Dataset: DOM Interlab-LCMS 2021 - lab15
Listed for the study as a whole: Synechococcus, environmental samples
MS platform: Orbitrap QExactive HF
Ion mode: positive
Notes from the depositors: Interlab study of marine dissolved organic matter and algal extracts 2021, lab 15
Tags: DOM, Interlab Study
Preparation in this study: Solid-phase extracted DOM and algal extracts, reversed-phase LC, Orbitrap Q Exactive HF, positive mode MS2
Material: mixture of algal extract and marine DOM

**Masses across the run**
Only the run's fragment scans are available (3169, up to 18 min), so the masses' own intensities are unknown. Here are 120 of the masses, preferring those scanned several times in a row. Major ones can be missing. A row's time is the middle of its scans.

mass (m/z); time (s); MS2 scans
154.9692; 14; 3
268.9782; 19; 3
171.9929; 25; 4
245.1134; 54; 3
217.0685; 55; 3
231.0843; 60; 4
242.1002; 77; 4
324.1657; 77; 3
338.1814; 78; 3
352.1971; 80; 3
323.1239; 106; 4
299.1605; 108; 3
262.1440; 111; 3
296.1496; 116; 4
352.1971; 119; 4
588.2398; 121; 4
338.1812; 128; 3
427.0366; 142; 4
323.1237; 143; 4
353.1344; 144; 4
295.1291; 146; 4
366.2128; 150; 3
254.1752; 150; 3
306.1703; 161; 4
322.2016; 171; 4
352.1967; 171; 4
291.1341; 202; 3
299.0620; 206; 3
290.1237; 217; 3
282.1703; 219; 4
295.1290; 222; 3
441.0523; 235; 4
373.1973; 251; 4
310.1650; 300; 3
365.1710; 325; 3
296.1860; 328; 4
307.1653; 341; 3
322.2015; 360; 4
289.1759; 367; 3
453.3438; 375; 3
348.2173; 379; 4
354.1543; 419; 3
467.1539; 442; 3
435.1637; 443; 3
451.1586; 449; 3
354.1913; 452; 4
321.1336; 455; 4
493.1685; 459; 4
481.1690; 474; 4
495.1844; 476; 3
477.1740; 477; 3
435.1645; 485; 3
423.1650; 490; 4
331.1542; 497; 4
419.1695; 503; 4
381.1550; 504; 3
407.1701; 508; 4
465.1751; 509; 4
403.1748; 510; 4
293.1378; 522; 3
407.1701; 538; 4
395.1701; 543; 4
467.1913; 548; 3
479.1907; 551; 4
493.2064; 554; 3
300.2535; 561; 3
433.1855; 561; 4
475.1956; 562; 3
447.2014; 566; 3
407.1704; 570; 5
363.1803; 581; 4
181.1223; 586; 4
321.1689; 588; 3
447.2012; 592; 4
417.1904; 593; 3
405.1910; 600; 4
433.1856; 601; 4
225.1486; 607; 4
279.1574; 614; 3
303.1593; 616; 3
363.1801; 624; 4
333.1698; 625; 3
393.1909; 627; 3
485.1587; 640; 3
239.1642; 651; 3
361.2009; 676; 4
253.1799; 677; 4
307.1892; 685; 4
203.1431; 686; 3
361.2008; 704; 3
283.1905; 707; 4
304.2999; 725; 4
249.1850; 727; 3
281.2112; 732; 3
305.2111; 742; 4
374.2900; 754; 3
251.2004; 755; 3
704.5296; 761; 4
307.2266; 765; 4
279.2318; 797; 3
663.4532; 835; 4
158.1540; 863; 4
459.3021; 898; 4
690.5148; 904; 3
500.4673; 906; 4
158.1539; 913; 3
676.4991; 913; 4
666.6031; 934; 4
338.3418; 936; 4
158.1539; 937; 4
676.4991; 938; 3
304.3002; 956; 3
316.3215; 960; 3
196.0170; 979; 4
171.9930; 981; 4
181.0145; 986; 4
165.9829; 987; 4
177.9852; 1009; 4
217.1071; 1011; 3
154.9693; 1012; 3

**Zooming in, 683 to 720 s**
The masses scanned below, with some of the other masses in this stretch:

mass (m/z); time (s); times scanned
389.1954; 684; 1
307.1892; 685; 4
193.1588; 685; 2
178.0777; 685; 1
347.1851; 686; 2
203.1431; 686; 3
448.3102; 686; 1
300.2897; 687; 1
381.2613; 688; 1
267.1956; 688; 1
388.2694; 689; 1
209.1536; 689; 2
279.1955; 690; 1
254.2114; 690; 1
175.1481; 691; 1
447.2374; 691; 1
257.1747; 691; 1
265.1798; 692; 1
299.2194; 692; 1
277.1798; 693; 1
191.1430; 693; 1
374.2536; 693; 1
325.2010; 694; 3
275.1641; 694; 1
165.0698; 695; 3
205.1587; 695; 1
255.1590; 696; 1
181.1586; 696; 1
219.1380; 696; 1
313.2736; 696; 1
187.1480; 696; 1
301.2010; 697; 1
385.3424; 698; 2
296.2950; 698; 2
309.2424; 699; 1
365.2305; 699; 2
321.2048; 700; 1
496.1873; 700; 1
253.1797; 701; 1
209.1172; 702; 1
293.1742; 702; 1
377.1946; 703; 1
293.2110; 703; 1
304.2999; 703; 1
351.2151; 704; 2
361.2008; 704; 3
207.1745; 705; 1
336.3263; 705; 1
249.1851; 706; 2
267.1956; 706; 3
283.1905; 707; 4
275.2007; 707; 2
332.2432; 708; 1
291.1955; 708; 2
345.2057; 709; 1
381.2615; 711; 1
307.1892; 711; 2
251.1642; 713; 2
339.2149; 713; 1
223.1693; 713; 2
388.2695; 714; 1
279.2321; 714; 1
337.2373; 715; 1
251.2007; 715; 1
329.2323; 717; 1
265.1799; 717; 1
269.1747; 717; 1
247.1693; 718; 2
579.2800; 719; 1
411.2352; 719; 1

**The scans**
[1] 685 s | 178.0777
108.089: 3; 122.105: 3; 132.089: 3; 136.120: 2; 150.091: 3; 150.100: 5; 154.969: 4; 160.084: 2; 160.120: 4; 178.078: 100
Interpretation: No confident formula. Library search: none.

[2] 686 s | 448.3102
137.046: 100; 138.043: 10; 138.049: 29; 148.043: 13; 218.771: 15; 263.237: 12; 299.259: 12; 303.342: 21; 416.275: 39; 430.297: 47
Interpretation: Fragments with one fitting formula: 137.046 C5H5N4O+. No confident formula. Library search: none.

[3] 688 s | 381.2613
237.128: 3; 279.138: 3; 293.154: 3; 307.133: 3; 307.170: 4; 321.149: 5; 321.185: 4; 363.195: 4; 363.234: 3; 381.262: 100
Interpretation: Best ion formula, uncertain: C20H38NaO5+. This ion alone may not settle the call.

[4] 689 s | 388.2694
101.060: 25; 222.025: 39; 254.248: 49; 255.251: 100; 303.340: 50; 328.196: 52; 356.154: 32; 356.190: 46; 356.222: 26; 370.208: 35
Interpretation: Fragments with one fitting formula: 101.060 C5H9O2+. No confident formula. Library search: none.

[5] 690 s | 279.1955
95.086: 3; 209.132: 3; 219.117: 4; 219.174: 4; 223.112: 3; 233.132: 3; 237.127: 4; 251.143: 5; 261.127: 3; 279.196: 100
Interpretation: Best ion formula, uncertain: C17H27O3+. The call may need more than this one scan.

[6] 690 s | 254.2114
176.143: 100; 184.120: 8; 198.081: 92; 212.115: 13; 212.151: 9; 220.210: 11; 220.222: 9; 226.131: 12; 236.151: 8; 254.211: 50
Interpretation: Best ion formula, uncertain: C15H28NO2+.

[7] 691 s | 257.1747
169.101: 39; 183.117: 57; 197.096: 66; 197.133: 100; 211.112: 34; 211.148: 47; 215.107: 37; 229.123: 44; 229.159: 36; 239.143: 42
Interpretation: Best ion formula, uncertain: C14H25O4+. The call may need more than this one scan.

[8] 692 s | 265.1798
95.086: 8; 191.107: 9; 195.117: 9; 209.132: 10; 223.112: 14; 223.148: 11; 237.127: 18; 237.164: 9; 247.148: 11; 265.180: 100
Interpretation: Best ion formula, uncertain: C16H25O3+. The call may need more than this one scan. (p = 0.78).
Peak assignments: 95.086 = C7H11+ | 191.107 = C12H15O2+ loss of C4H10O | 195.117 = C15H15+ | 265.180 = C16H25O3+ precursor

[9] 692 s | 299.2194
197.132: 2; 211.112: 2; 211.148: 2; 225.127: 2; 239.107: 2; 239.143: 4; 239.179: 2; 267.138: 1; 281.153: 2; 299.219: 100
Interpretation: No confident formula. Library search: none.

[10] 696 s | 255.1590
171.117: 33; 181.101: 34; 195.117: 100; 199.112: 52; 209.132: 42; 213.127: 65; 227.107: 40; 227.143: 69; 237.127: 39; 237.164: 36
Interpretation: Best ion formula, uncertain: C14H23O4+. This ion alone may not settle the call.

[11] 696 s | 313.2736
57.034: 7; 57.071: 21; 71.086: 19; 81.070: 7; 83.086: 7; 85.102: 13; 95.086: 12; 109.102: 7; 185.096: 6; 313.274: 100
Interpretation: Probably MG 16:0, C19H38O4, as [M+H-H2O]+. (p = 0.83).
Peak assignments: 57.034 = C3H5O+ | 57.071 = C4H9+ | 71.086 = C5H11+ | 81.070 = C6H9+ | 83.086 = C6H11+ | 85.102 = C6H13+ | 95.086 = C7H11+ | 109.102 = C8H13+ | 313.274 = C19H37O3+ precursor

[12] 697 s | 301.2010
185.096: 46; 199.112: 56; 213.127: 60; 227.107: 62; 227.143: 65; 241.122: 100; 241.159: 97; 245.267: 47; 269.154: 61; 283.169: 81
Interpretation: Best ion formula, uncertain: C16H29O5+. The call may need more than this one scan.

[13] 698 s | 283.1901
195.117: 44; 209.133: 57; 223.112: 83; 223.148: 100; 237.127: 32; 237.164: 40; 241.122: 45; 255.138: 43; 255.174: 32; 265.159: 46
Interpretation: Best ion formula, uncertain: C16H27O4+. The call may need more than this one scan.

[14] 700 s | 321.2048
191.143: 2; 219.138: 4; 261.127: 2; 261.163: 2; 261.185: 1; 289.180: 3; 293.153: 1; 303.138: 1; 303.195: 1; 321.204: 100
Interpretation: Mass differences fit H2O to 303.195, CH4O to 289.180, C2H4O2 to 261.185. No confident formula. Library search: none.

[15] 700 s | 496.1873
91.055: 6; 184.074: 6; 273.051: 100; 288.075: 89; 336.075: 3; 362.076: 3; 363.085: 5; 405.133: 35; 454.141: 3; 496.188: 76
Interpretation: Fragments with one fitting formula: 91.055 C7H7+. Candidate ion formulas, none certain: C29H26N3O5+, score 0.10. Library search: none.

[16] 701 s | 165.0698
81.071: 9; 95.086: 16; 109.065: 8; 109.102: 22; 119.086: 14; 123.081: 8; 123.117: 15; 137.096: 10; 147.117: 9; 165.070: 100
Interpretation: No confident formula. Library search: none.

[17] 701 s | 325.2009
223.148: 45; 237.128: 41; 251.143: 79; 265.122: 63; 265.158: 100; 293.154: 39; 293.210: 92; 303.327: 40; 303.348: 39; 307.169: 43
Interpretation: Best ion formula, uncertain: C18H29O5+. This ion alone may not settle the call.

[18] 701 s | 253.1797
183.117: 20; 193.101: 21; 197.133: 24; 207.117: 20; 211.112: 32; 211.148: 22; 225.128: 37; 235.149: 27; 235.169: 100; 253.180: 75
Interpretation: Composition C15H25O3+; not identified further.

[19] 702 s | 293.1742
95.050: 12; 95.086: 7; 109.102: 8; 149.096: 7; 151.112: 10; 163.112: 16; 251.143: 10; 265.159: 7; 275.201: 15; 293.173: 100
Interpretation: Fragments with one fitting formula: 163.112 C11H15O+, 151.112 C10H15O+, 149.096 C10H13O+, 109.102 C8H13+, 95.086 C7H11+, 95.050 C6H7O+. No confident formula. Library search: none.

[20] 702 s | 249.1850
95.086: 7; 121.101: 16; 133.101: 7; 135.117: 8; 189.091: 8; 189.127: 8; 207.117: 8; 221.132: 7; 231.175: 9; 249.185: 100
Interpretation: Composition C16H25O2+; not identified further. (p = 1.00).
Peak assignments: 95.086 = C7H11+ | 121.101 = C9H13+ | 133.101 = C10H13+ | 135.117 = C10H15+ | 189.127 = C13H17O+ loss of C3H8O | 231.175 = C16H23O+ loss of H2O | 249.185 = C16H25O2+ precursor

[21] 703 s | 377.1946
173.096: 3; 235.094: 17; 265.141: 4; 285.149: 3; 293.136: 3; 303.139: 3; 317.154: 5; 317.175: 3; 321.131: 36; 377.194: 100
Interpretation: No confident formula. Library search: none.

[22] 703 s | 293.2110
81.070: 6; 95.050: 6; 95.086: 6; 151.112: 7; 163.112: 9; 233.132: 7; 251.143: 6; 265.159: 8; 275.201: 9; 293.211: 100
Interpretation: Composition C18H29O3+; not identified further. (p = 1.00).
Peak assignments: 81.070 = C6H9+ | 95.050 = C6H7O+ | 95.086 = C7H11+ | 151.112 = C10H15O+ | 163.112 = C11H15O+ | 275.201 = C18H27O2+ loss of H2O | 293.211 = C18H29O3+ precursor

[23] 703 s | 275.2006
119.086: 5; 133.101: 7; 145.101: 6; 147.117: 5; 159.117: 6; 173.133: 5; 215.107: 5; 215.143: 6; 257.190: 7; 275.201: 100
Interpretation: Composition C18H27O2+; not identified further. (p = 1.00).
Peak assignments: 119.086 = C9H11+ | 133.101 = C10H13+ | 145.101 = C11H13+ | 147.117 = C11H15+ | 159.117 = C12H15+ | 173.133 = C13H17+ | 215.143 = C15H19O+ loss of C3H8O | 257.190 = C18H25O+ loss of H2O | 275.201 = C18H27O2+ precursor

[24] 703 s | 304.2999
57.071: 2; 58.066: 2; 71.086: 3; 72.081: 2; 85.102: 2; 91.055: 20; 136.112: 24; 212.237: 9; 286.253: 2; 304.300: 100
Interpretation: C21H38N+; most likely C21H38N as [M]+. No structure assigned. (p = 0.88). Class: Benzene and substituted derivatives.
Peak assignments: 57.071 = C4H9+ | 58.066 = C3H8N+ | 71.086 = C5H11+ | 72.081 = C4H10N+ | 85.102 = C6H13+ | 91.055 = C7H7+ | 136.112 = C9H14N+ | 212.237 = C14H30N+ loss of C7H8 | 304.300 = C21H38N+ precursor

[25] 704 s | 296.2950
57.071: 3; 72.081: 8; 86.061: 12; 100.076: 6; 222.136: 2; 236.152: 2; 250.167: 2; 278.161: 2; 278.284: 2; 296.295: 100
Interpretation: C19H38NO+; most likely C19H37NO as [M+H]+. No structure assigned. (p = 0.85).
Peak assignments: 57.071 = C4H9+ | 72.081 = C4H10N+ | 86.061 = C4H8NO+ | 100.076 = C5H10NO+ | 278.284 = C19H36N+ loss of H2O | 296.295 = C19H38NO+ precursor

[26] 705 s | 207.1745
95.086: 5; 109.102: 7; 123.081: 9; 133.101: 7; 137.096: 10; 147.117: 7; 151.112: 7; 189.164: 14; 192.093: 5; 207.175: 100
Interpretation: Composition C14H23O+; not identified further. (p = 1.00).
Peak assignments: 95.086 = C7H11+ | 109.102 = C8H13+ loss of C6H10O | 123.081 = C8H11O+ loss of C6H12 | 133.101 = C10H13+ loss of C4H10O | 137.096 = C9H13O+ loss of C5H10 | 147.117 = C11H15+ loss of C3H8O | 151.112 = C10H15O+ loss of C4H8 | 189.164 = C14H21+ loss of H2O | 207.175 = C14H23O+ precursor

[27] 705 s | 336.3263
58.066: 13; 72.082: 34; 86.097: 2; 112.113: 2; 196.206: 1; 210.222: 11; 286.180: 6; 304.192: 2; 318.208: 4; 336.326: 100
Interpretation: Composition C22H42NO+; not identified further. (p = 0.93).
Peak assignments: 58.066 = C3H8N+ | 72.082 = C4H10N+ | 86.097 = C5H12N+ | 112.113 = C7H14N+ | 210.222 = C14H28N+ | 336.326 = C22H42NO+ precursor

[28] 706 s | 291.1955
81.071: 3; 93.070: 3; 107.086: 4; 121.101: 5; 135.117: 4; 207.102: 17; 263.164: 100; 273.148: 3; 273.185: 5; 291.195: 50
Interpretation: Composition C18H27O3+; not identified further. (p = 1.00).
Peak assignments: 121.101 = C9H13+ | 135.117 = C10H15+ | 207.102 = C12H15O3+ loss of C6H12 | 263.164 = C16H23O3+ loss of C2H4 | 273.185 = C18H25O2+ loss of H2O | 291.195 = C18H27O3+ precursor

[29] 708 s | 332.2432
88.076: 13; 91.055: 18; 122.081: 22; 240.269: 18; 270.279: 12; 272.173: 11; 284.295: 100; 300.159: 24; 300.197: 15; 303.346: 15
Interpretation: Best ion formula, uncertain: C17H34NO5+.

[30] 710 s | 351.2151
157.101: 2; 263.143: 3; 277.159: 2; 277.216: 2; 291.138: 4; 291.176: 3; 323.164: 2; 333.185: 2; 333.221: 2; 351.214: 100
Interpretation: Likely calcium adduct ion: CaC18H35N2S+. (p = 0.55)

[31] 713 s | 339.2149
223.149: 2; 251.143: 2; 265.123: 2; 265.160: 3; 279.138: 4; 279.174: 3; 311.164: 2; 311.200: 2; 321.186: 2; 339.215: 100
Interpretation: Likely calcium adduct ion: CaC17H35N2S+. (p = 0.52)

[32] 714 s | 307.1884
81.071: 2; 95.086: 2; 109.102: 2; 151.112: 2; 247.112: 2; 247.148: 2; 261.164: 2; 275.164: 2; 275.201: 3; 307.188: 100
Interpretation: Best ion formula, uncertain: C16H28NaO4+. The call may need more than this one scan. (p = 0.55).
Peak assignments: 81.071 = C6H9+ | 95.086 = C7H11+ | 109.102 = C8H13+ | 151.112 = C10H15O+ | 307.188 = C16H28NaO4+ precursor

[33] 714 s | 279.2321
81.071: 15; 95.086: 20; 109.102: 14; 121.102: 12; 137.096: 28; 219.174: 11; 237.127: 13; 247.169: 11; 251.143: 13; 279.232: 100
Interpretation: Composition C18H31O2+; not identified further. (p = 0.99).
Peak assignments: 81.071 = C6H9+ | 95.086 = C7H11+ | 109.102 = C8H13+ | 121.102 = C9H13+ | 137.096 = C9H13O+ | 219.174 = C15H23O+ loss of C3H8O | 279.232 = C18H31O2+ precursor

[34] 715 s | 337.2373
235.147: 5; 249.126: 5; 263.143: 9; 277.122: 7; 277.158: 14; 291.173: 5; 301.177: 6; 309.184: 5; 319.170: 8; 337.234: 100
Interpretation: No confident formula. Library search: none.

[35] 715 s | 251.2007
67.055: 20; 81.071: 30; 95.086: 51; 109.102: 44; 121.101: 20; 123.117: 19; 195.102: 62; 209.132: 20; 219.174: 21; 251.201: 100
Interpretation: Composition C16H27O2+; not identified further. (p = 1.00).
Peak assignments: 67.055 = C5H7+ | 81.071 = C6H9+ | 95.086 = C7H11+ | 109.102 = C8H13+ | 121.101 = C9H13+ | 123.117 = C9H15+ | 219.174 = C15H23O+ loss of CH4O | 251.201 = C16H27O2+ precursor

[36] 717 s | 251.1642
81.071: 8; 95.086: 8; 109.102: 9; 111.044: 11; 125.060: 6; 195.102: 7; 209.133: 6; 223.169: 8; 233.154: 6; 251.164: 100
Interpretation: Composition C15H23O3+; not identified further. (p = 0.99).
Peak assignments: 81.071 = C6H9+ | 95.086 = C7H11+ | 109.102 = C8H13+ | 111.044 = C6H7O2+ | 125.060 = C7H9O2+ | 195.102 = C11H15O3+ loss of C4H8 | 223.169 = C14H23O2+ loss of CO | 233.154 = C15H21O2+ loss of H2O | 251.164 = C15H23O3+ precursor

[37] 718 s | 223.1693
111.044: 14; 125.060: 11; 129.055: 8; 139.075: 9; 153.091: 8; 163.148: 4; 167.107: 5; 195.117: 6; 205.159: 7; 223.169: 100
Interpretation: Composition C14H23O2+; not identified further. (p = 1.00).
Peak assignments: 111.044 = C6H7O2+ | 125.060 = C7H9O2+ loss of C7H14 | 139.075 = C8H11O2+ loss of C6H12 | 153.091 = C9H13O2+ loss of C5H10 | 163.148 = C12H19+ loss of C2H4O2 | 167.107 = C10H15O2+ loss of C4H8 | 205.159 = C14H21O+ loss of H2O | 223.169 = C14H23O2+ precursor

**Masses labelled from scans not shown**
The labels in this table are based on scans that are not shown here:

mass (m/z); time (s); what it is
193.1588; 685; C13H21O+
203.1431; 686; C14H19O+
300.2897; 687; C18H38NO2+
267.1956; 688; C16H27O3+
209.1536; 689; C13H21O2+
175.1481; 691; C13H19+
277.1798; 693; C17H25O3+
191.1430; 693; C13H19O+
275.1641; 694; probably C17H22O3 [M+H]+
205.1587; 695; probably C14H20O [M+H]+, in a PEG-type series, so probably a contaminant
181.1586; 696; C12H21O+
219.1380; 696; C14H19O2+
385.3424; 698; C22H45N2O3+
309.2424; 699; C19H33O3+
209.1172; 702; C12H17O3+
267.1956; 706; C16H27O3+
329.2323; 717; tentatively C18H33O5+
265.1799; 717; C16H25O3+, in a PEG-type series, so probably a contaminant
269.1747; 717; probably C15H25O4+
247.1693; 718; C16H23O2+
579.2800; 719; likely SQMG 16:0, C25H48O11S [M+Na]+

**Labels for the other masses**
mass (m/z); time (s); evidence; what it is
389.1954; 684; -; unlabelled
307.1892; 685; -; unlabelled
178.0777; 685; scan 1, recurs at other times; unlabelled (perhaps background, or a peak's tail)
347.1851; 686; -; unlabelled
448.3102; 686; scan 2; unlabelled
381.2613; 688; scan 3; tentatively C20H38NaO5+
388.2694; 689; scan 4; unlabelled
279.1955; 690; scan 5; tentatively C17H27O3+
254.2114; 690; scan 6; tentatively C15H28NO2+
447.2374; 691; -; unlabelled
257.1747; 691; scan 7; tentatively C14H25O4+
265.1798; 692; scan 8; tentatively C16H25O3+, in a PEG-type series, so probably a contaminant
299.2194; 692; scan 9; unlabelled
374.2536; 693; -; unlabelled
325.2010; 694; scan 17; tentatively C18H29O5+
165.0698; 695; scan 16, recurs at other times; unlabelled (perhaps background, or a peak's tail)
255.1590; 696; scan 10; tentatively C14H23O4+
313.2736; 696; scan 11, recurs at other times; likely MG 16:0, C19H38O4 [M+H-H2O]+ (perhaps background, or a peak's tail)
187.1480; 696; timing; probably [M+H-H2O]+ of the molecule that gives 205.1587 (C14H20O), in a PEG-type series, so probably a contaminant
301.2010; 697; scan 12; tentatively C16H29O5+
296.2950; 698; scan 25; probably C19H37NO [M+H]+
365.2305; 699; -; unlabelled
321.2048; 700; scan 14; unlabelled
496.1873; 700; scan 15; unlabelled
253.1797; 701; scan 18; probably C15H25O3+
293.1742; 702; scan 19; unlabelled
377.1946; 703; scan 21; unlabelled
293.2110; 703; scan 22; C18H29O3+, in a PEG-type series, so probably a contaminant
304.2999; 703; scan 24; probably C21H38N [M]+
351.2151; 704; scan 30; probably a calcium adduct ion
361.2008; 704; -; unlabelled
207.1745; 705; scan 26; C14H23O+
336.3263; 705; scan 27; C22H42NO+
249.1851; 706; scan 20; C16H25O2+, in a PEG-type series, so probably a contaminant
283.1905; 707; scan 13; tentatively C16H27O4+
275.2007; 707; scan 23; C18H27O2+
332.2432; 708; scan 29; tentatively C17H34NO5+
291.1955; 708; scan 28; C18H27O3+
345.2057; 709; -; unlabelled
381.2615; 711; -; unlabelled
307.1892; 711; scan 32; tentatively C16H28NaO4+
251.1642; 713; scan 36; C15H23O3+
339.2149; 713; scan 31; probably a calcium adduct ion
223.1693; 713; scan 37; C14H23O2+
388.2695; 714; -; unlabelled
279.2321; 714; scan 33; C18H31O2+
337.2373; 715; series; probably a PEG-type polymer or detergent, one of a series 44.026 Da apart in neutral mass
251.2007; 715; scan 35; C16H27O2+
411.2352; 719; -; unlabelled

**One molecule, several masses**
- At 695 s, 2 masses probably come from one molecule, C14H20O, in a PEG-type series, so probably a contaminant: 205.1587 [M+H]+ and 187.1480 [M+H-H2O]+.